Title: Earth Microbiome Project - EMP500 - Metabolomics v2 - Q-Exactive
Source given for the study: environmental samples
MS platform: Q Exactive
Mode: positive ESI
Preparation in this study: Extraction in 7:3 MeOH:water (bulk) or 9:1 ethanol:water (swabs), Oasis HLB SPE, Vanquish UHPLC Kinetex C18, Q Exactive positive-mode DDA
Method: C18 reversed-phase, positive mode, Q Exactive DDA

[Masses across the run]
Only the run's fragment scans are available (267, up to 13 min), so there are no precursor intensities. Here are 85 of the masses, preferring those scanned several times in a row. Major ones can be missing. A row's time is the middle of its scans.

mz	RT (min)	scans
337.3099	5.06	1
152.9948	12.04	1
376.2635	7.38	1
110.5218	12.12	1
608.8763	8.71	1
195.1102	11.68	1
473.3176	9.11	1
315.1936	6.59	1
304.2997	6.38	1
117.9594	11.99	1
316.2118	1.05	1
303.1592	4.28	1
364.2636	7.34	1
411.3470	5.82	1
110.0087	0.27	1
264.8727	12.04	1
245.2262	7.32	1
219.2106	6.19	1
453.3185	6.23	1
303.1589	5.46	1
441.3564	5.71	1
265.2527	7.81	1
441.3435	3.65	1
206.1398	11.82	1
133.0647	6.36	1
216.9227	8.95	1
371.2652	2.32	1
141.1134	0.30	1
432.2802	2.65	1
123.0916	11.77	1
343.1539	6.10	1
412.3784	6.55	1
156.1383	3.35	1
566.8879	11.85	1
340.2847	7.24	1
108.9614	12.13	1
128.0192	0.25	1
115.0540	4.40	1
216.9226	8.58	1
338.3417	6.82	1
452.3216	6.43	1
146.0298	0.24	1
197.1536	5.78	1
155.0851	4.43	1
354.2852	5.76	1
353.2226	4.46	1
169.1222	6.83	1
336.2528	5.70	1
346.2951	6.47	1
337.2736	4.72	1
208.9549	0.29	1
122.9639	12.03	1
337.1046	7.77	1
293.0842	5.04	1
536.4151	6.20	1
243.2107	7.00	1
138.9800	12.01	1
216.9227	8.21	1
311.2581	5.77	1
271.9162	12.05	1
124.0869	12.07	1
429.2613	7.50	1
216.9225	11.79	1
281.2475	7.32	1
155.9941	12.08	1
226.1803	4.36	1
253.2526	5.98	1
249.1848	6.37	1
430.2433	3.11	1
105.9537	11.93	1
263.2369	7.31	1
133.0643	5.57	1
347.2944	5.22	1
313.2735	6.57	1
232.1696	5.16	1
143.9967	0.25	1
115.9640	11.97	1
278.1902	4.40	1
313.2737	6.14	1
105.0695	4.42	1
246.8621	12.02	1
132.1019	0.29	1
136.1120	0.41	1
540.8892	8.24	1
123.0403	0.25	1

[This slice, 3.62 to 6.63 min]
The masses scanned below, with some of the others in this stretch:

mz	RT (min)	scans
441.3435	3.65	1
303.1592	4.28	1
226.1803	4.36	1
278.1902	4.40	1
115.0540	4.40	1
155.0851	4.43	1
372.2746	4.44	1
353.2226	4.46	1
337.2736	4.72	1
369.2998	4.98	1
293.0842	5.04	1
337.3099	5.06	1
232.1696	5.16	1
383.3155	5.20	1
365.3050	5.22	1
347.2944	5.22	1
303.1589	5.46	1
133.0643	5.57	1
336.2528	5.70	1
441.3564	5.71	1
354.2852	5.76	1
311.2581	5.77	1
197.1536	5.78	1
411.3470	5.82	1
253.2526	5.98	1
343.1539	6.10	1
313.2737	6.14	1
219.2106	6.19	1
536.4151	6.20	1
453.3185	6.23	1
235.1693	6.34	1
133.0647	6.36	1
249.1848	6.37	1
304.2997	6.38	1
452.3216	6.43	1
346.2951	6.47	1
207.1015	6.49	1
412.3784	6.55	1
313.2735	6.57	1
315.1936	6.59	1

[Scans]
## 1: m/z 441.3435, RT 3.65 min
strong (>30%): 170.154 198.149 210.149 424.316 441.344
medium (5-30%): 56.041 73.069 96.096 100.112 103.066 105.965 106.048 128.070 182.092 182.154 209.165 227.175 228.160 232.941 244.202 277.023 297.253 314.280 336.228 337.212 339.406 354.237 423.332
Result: C23H45N4O4+; most likely C23H44N4O4 as [M+H]+. No structure assigned. Confidence 0.97.
Annotated peaks: 441.344 precursor; 424.316 C23H42N3O4+; 423.332 C23H43N4O3+; 314.280 C17H36N3O2+; 297.253 C17H33N2O2+; 244.202 C12H26N3O2+; 228.160 C12H22NO3+; 227.175 C12H23N2O2+; 210.149 C12H20NO2+; 209.165 C12H21N2O+; 198.149 C11H20NO2+; 182.154 C11H20NO+; 182.092 C8H12N3O2+; 170.154 C10H20NO+; 128.070 C6H10NO2+; 100.112 C6H14N+

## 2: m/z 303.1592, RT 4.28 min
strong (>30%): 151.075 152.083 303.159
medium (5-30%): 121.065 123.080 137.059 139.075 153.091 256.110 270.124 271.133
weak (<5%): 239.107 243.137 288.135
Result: Ion formula C18H23O4+; adduct and structure open. Confidence 0.99.
Annotated peaks: 303.159 precursor; 271.133 C17H19O3+; 256.110 C16H16O3+•; 239.107 C16H15O2+; 153.091 C9H13O2+; 152.083 C9H12O2+•; 151.075 C9H11O2+; 139.075 C8H11O2+; 137.059 C8H9O2+; 123.080 C8H11O+; 121.065 C8H9O+

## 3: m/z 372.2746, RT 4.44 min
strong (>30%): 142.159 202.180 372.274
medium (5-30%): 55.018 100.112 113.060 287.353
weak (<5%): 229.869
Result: Best ion formula, uncertain: C20H38NO5+. Confidence 0.66.
Annotated peaks: 372.274 precursor; 202.180 C11H24NO2+; 142.159 C9H20N+; 113.060 C6H9O2+; 100.112 C6H14N+; 55.018 C3H3O+

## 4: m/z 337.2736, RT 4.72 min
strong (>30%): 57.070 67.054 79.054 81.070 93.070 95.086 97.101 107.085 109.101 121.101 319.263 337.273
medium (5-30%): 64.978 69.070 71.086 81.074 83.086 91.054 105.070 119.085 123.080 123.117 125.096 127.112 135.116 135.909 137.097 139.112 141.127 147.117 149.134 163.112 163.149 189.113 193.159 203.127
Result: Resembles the [M+H]+ spectrum of FA 18:3;O (m/z 295.2268); the precursor differs by +C3H6. (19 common, 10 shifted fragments) Ion C21H37O3+, neutral C21H36O3. The scaffold is a hypothesis.
Annotated peaks: 337.273 precursor; 319.263 C21H35O2+; 193.159 C13H21O+; 163.149 C12H19+; 163.112 C11H15O+; 147.117 C11H15+; 141.127 C9H17O+; 139.112 C9H15O+; 137.097 C9H13O+; 135.116 C10H15+; 125.096 C8H13O+; 123.117 C9H15+; 123.080 C8H11O+; 121.101 C9H13+; 119.085 C9H11+; 109.101 C8H13+; 107.085 C8H11+; 105.070 C8H9+; 97.101 C7H13+; 95.086 C7H11+; 93.070 C7H9+; 91.054 C7H7+; 83.086 C6H11+; 81.070 C6H9+; 79.054 C6H7+; 71.086 C5H11+; 69.070 C5H9+; 67.054 C5H7+; 57.070 C4H9+

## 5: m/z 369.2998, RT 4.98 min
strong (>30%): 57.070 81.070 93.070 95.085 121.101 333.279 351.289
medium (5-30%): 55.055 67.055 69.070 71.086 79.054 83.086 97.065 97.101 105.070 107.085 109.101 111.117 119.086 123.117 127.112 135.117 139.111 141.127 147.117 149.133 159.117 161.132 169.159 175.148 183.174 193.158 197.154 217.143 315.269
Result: Ion formula C22H41O4+; adduct and structure open. Confidence 0.99.
Annotated peaks: 351.289 C22H39O3+; 333.279 C22H37O2+; 315.269 C22H35O+; 217.143 C11H21O4+; 197.154 C12H21O2+; 193.158 C13H21O+; 183.174 C12H23O+; 175.148 C13H19+; 169.159 C11H21O+; 161.132 C12H17+; 159.117 C12H15+; 149.133 C11H17+; 147.117 C11H15+; 141.127 C9H17O+; 139.111 C9H15O+; 135.117 C10H15+; 127.112 C8H15O+; 123.117 C9H15+; 121.101 C9H13+; 119.086 C9H11+; 111.117 C8H15+; 109.101 C8H13+; 107.085 C8H11+; 105.070 C8H9+; 97.101 C7H13+; 97.065 C6H9O+; 95.085 C7H11+; 93.070 C7H9+; 83.086 C6H11+; 81.070 C6H9+; 79.054 C6H7+; 71.086 C5H11+; 69.070 C5H9+; 67.055 C5H7+; 57.070 C4H9+; 55.055 C4H7+

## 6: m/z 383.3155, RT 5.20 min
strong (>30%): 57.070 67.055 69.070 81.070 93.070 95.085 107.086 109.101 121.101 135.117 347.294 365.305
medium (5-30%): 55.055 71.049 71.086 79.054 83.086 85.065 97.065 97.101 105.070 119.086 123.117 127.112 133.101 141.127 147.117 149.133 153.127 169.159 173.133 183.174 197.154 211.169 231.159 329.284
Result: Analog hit: FA 22:1 | [M+H]+ | delta +43.9898 | +CO2. 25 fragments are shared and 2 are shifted. Formula C23H42O4, [M+H]+. The scaffold is a hypothesis.
Annotated peaks: 365.305 C23H41O3+; 347.294 C23H39O2+; 149.133 C11H17+; 141.127 C9H17O+; 135.117 C10H15+; 127.112 C8H15O+; 123.117 C9H15+; 121.101 C9H13+; 109.101 C8H13+; 107.086 C8H11+; 97.101 C7H13+; 97.065 C6H9O+; 95.085 C7H11+; 93.070 C7H9+; 85.065 C5H9O+; 83.086 C6H11+; 81.070 C6H9+; 71.086 C5H11+; 71.049 C4H7O+; 69.070 C5H9+; 67.055 C5H7+; 57.070 C4H9+; 55.055 C4H7+

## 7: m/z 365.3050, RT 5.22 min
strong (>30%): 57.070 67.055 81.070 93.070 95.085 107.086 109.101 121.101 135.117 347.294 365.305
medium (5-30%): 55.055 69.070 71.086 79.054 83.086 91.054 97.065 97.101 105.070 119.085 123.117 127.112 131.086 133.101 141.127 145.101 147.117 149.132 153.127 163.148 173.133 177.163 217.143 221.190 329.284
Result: Appears at about the same time as scan 6, and the two masses fit one molecule, C23H42O4, as [M+H]+ there and [M+H-H2O]+ here. So this ion is probably C23H41O3+.
Annotated peaks: 365.305 precursor; 347.294 C23H39O2+; 329.284 C23H37O+; 177.163 C13H21+; 173.133 C13H17+; 163.148 C12H19+; 153.127 C10H17O+; 149.132 C11H17+; 147.117 C11H15+; 141.127 C9H17O+; 135.117 C10H15+; 131.086 C10H11+; 123.117 C9H15+; 121.101 C9H13+; 119.085 C9H11+; 109.101 C8H13+; 107.086 C8H11+; 105.070 C8H9+; 97.101 C7H13+; 97.065 C6H9O+; 95.085 C7H11+; 93.070 C7H9+; 83.086 C6H11+; 81.070 C6H9+; 79.054 C6H7+; 71.086 C5H11+; 69.070 C5H9+; 67.055 C5H7+; 57.070 C4H9+; 55.055 C4H7+

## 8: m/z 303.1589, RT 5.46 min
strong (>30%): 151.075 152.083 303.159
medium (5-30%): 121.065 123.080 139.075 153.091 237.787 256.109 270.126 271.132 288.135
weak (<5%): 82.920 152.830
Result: Ion formula C18H23O4+; adduct and structure open. Confidence 0.99.
Annotated peaks: 303.159 precursor; 288.135 C17H20O4+•; 271.132 C17H19O3+; 256.109 C16H16O3+•; 153.091 C9H13O2+; 152.083 C9H12O2+•; 151.075 C9H11O2+; 139.075 C8H11O2+; 123.080 C8H11O+; 121.065 C8H9O+

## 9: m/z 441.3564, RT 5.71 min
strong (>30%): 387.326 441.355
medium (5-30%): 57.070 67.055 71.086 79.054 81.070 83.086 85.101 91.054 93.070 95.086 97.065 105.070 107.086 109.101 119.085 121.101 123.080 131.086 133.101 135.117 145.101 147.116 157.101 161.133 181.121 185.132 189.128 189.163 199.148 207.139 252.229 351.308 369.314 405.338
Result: Formula C26H48O5 ([M+H]+), rings plus double bonds: 3. No structure assigned.
Annotated peaks: 441.355 precursor; 387.326 C26H43O2+; 369.314 C26H41O+; 199.148 C15H19+; 189.163 C14H21+; 185.132 C14H17+; 161.133 C12H17+; 157.101 C12H13+; 147.116 C11H15+; 145.101 C11H13+; 135.117 C10H15+; 133.101 C10H13+; 131.086 C10H11+; 123.080 C8H11O+; 121.101 C9H13+; 119.085 C9H11+; 109.101 C8H13+; 107.086 C8H11+; 105.070 C8H9+; 97.065 C6H9O+; 95.086 C7H11+; 93.070 C7H9+; 91.054 C7H7+; 85.101 C6H13+; 83.086 C6H11+; 81.070 C6H9+; 79.054 C6H7+; 71.086 C5H11+; 67.055 C5H7+; 57.070 C4H9+

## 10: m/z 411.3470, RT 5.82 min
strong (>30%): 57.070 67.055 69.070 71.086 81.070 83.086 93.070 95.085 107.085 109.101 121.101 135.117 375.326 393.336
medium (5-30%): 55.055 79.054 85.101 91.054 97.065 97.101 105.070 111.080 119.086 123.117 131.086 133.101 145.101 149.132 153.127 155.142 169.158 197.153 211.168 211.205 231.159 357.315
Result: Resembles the [M+H]+ spectrum of MG 24:1 (m/z 441.3938); the precursor differs by -C2H6. 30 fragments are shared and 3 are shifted. Formula C25H46O4, [M+H]+. The link is tentative.
Annotated peaks: 153.127 C10H17O+; 149.132 C11H17+; 145.101 C11H13+; 135.117 C10H15+; 133.101 C10H13+; 131.086 C10H11+; 123.117 C9H15+; 121.101 C9H13+; 119.086 C9H11+; 111.080 C7H11O+; 109.101 C8H13+; 107.085 C8H11+; 105.070 C8H9+; 97.101 C7H13+; 97.065 C6H9O+; 95.085 C7H11+; 93.070 C7H9+; 91.054 C7H7+; 85.101 C6H13+; 83.086 C6H11+; 81.070 C6H9+; 79.054 C6H7+; 71.086 C5H11+; 69.070 C5H9+; 67.055 C5H7+; 57.070 C4H9+; 55.055 C4H7+

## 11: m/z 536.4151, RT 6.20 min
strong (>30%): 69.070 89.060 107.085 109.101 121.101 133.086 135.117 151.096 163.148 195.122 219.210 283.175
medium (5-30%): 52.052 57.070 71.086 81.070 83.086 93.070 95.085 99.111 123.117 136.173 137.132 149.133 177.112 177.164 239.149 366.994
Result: C28H58NO8+; most likely C28H54O8 as [M+NH4]+. No structure assigned. Confidence 0.76.
Annotated peaks: 283.175 C12H27O7+; 239.149 C10H23O6+; 219.210 C16H27+; 195.122 C8H19O5+; 177.164 C13H21+; 163.148 C12H19+; 151.096 C6H15O4+; 149.133 C11H17+; 137.132 C10H17+; 135.117 C10H15+; 123.117 C9H15+; 121.101 C9H13+; 109.101 C8H13+; 107.085 C8H11+; 95.085 C7H11+; 93.070 C7H9+; 83.086 C6H11+; 81.070 C6H9+; 71.086 C5H11+; 69.070 C5H9+; 57.070 C4H9+

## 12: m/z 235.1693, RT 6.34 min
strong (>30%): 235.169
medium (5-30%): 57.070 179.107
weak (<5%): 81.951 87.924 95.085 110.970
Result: [M+H]+ of C15H22O2, probably 3,5-Ditert-butyl-4-hydroxybenzaldehyde, CC(C)(C)c1cc(C=O)cc(C(C)(C)C)c1O. Confidence 0.88.
Annotated peaks: 235.169 precursor; 179.107 C11H15O2+ (*c1cc(C=O)cc(C(C)(C)C)c1O); 95.085 C7H11+; 57.070 C4H9+ (*C(C)(C)C)
Possible structures for C15H22O2 [M+H]+ (probability): 3,5-Ditert-butyl-4-hydroxybenzaldehyde, CC(C)(C)c1cc(C=O)cc(C(C)(C)C)c1O, p=0.88; 3,5-Di-tert-butylsalicylaldehyde, CC(C)(C)c1cc(C=O)c(O)c(C(C)(C)C)c1, p=0.06; something else, p=0.06

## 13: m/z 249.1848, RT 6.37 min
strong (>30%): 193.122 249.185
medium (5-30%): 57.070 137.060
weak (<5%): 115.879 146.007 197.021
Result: [M+H]+ of C16H24O2, probably 3',5'-Bis(tert-butyl)-4'-hydroxyacetophenone, CC(=O)c1cc(C(C)(C)C)c(O)c(C(C)(C)C)c1. Confidence 0.76.
Annotated peaks: 249.185 precursor; 193.122 C12H17O2+ (*c1cc(C(C)=O)cc(C(C)(C)C)c1O); 137.060 C8H9O2+; 57.070 C4H9+ (*C(C)(C)C)
Possible structures for C16H24O2 [M+H]+ (probability): 3',5'-Bis(tert-butyl)-4'-hydroxyacetophenone, CC(=O)c1cc(C(C)(C)C)c(O)c(C(C)(C)C)c1, p=0.76; 1-(3,5-ditert-butyl-2-hydroxyphenyl)ethanone, CC(=O)c1cc(C(C)(C)C)cc(C(C)(C)C)c1O, p=0.03; 7-tert-butyl-2,2,8-trimethyl-3,4-dihydrochromen-6-ol, Cc1c2c(cc(O)c1C(C)(C)C)CCC(C)(C)O2, p=0.03; something else, p=0.18

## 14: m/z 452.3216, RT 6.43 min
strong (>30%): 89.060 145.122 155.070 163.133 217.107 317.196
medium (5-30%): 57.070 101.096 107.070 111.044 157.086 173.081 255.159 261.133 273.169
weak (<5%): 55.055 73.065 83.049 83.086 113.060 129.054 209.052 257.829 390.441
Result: [M+NH4]+ of C22H42O8, probably Bis[2-(2-butoxyethoxy)ethyl] hexandioate, CCCCOCCOCCOC(=O)CCCCC(=O)OCCOCCOCCCC. Confidence 0.71.
Annotated peaks: 217.107 C10H17O5+; 173.081 C8H13O4+; 163.133 C8H19O3+ (*OCCOCCOCCCC); 157.086 C8H13O3+; 155.070 C8H11O3+; 145.122 C8H17O2+ (*CCOCCOCCCC); 111.044 C6H7O2+; 107.070 C4H11O3+; 101.096 C6H13O+ (*CCOCCCC); 89.060 C4H9O2+; 83.086 C6H11+; 73.065 C4H9O+ (*OCCCC); 57.070 C4H9+ (*CCCC); 55.055 C4H7+
Possible structures for C22H42O8 [M+NH4]+ (probability): Bis[2-(2-butoxyethoxy)ethyl] hexandioate, CCCCOCCOCCOC(=O)CCCCC(=O)OCCOCCOCCCC, p=0.71; bis[2-(2-butoxyethoxy)ethyl] 2-propylpropanedioate, CCCCOCCOCCOC(=O)C(CCC)C(=O)OCCOCCOCCCC, p=0.03; something else, p=0.26

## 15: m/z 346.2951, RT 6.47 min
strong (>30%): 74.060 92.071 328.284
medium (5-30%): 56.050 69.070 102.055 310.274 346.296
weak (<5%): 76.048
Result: C19H40NO4+; most likely C19H39NO4 as [M+H]+. No structure assigned. Confidence 0.98.
Annotated peaks: 346.296 precursor; 328.284 C19H38NO3+; 310.274 C19H36NO2+; 102.055 C4H8NO2+; 92.071 C3H10NO2+; 74.060 C3H8NO+; 69.070 C5H9+; 56.050 C3H6N+
Possible structures for C19H39NO4 [M+H]+ (probability): CCCCCCCCCCCCCCC(O)C(=O)NC(CO)CO (in silico), p=0.14; something else, p=0.86

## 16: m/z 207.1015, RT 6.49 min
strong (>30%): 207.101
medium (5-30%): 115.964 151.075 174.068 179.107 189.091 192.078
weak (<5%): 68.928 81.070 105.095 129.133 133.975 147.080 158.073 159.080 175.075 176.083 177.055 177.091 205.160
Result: Best ion formula, uncertain: C12H15O3+. The call may need more than this one scan. Confidence 0.84.
Annotated peaks: 207.101 precursor; 192.078 C11H12O3+•; 189.091 C12H13O2+; 179.107 C11H15O2+; 177.091 C11H13O2+; 177.055 C10H9O3+; 176.083 C11H12O2+•; 175.075 C11H11O2+; 174.068 C11H10O2+•; 159.080 C11H11O+; 158.073 C11H10O+•; 151.075 C9H11O2+; 147.080 C10H11O+; 81.070 C6H9+
Possible structures for C12H16O4 [M+H-H2O]+ (probability): 3,4,5-Trimethoxycinnamyl alcohol, COc1cc(C=CCO)cc(OC)c1OC, p=0.17; Acoramol, COc1cc(OC)c(OC)cc1C=CCO, p=0.04; something else, p=0.79

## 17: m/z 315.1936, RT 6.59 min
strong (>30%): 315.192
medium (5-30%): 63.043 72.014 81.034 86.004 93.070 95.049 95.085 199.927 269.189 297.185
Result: Ion formula C18H28NaO3+; adduct and structure open. Another ion of the same compound would help confirm this.

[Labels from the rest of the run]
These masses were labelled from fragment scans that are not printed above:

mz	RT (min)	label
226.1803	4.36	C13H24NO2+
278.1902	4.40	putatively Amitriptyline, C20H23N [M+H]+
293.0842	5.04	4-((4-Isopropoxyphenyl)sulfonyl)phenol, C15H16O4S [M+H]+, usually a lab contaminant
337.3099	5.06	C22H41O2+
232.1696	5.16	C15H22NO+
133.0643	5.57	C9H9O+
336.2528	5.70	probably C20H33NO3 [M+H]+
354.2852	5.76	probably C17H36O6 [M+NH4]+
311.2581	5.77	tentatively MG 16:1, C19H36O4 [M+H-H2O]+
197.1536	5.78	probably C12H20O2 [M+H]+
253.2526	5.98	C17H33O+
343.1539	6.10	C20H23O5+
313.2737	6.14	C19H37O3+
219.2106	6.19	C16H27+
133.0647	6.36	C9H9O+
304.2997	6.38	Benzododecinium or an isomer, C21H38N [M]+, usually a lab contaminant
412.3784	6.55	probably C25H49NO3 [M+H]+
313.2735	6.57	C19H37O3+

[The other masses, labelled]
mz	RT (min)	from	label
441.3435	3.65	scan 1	probably C23H44N4O4 [M+H]+
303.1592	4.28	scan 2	C18H23O4+
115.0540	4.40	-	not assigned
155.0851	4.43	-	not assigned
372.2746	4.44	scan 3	tentatively C20H38NO5+
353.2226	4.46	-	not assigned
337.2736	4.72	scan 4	probably C21H36O3 [M+H]+
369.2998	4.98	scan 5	C22H41O4+
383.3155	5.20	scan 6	probably C23H42O4 [M+H]+
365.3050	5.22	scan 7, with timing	probably [M+H-H2O]+ of the molecule that gives 383.3155 (C23H42O4)
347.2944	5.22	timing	probably [M+H-2H2O]+ of the molecule that gives 383.3155 (C23H42O4)
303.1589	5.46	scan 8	C18H23O4+
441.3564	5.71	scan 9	probably C26H48O5 [M+H]+
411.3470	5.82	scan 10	probably C25H46O4 [M+H]+
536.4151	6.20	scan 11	probably C28H54O8 [M+NH4]+
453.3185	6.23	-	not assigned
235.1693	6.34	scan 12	likely 3,5-Ditert-butyl-4-hydroxybenzaldehyde, C15H22O2 [M+H]+, usually a lab contaminant
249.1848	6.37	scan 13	likely 3',5'-Bis(tert-butyl)-4'-hydroxyacetophenone, C16H24O2 [M+H]+, usually a lab contaminant
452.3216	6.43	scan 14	likely Bis[2-(2-butoxyethoxy)ethyl] hexandioate, C22H42O8 [M+NH4]+, usually a lab contaminant
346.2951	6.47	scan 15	probably C19H39NO4 [M+H]+
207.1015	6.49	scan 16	tentatively C12H15O3+
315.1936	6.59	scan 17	probably C18H28NaO3+

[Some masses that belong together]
- At 5.20 min, 3 masses probably come from one molecule, C23H42O4: 383.3155 [M+H]+, 365.3050 [M+H-H2O]+ and 347.2944 [M+H-2H2O]+.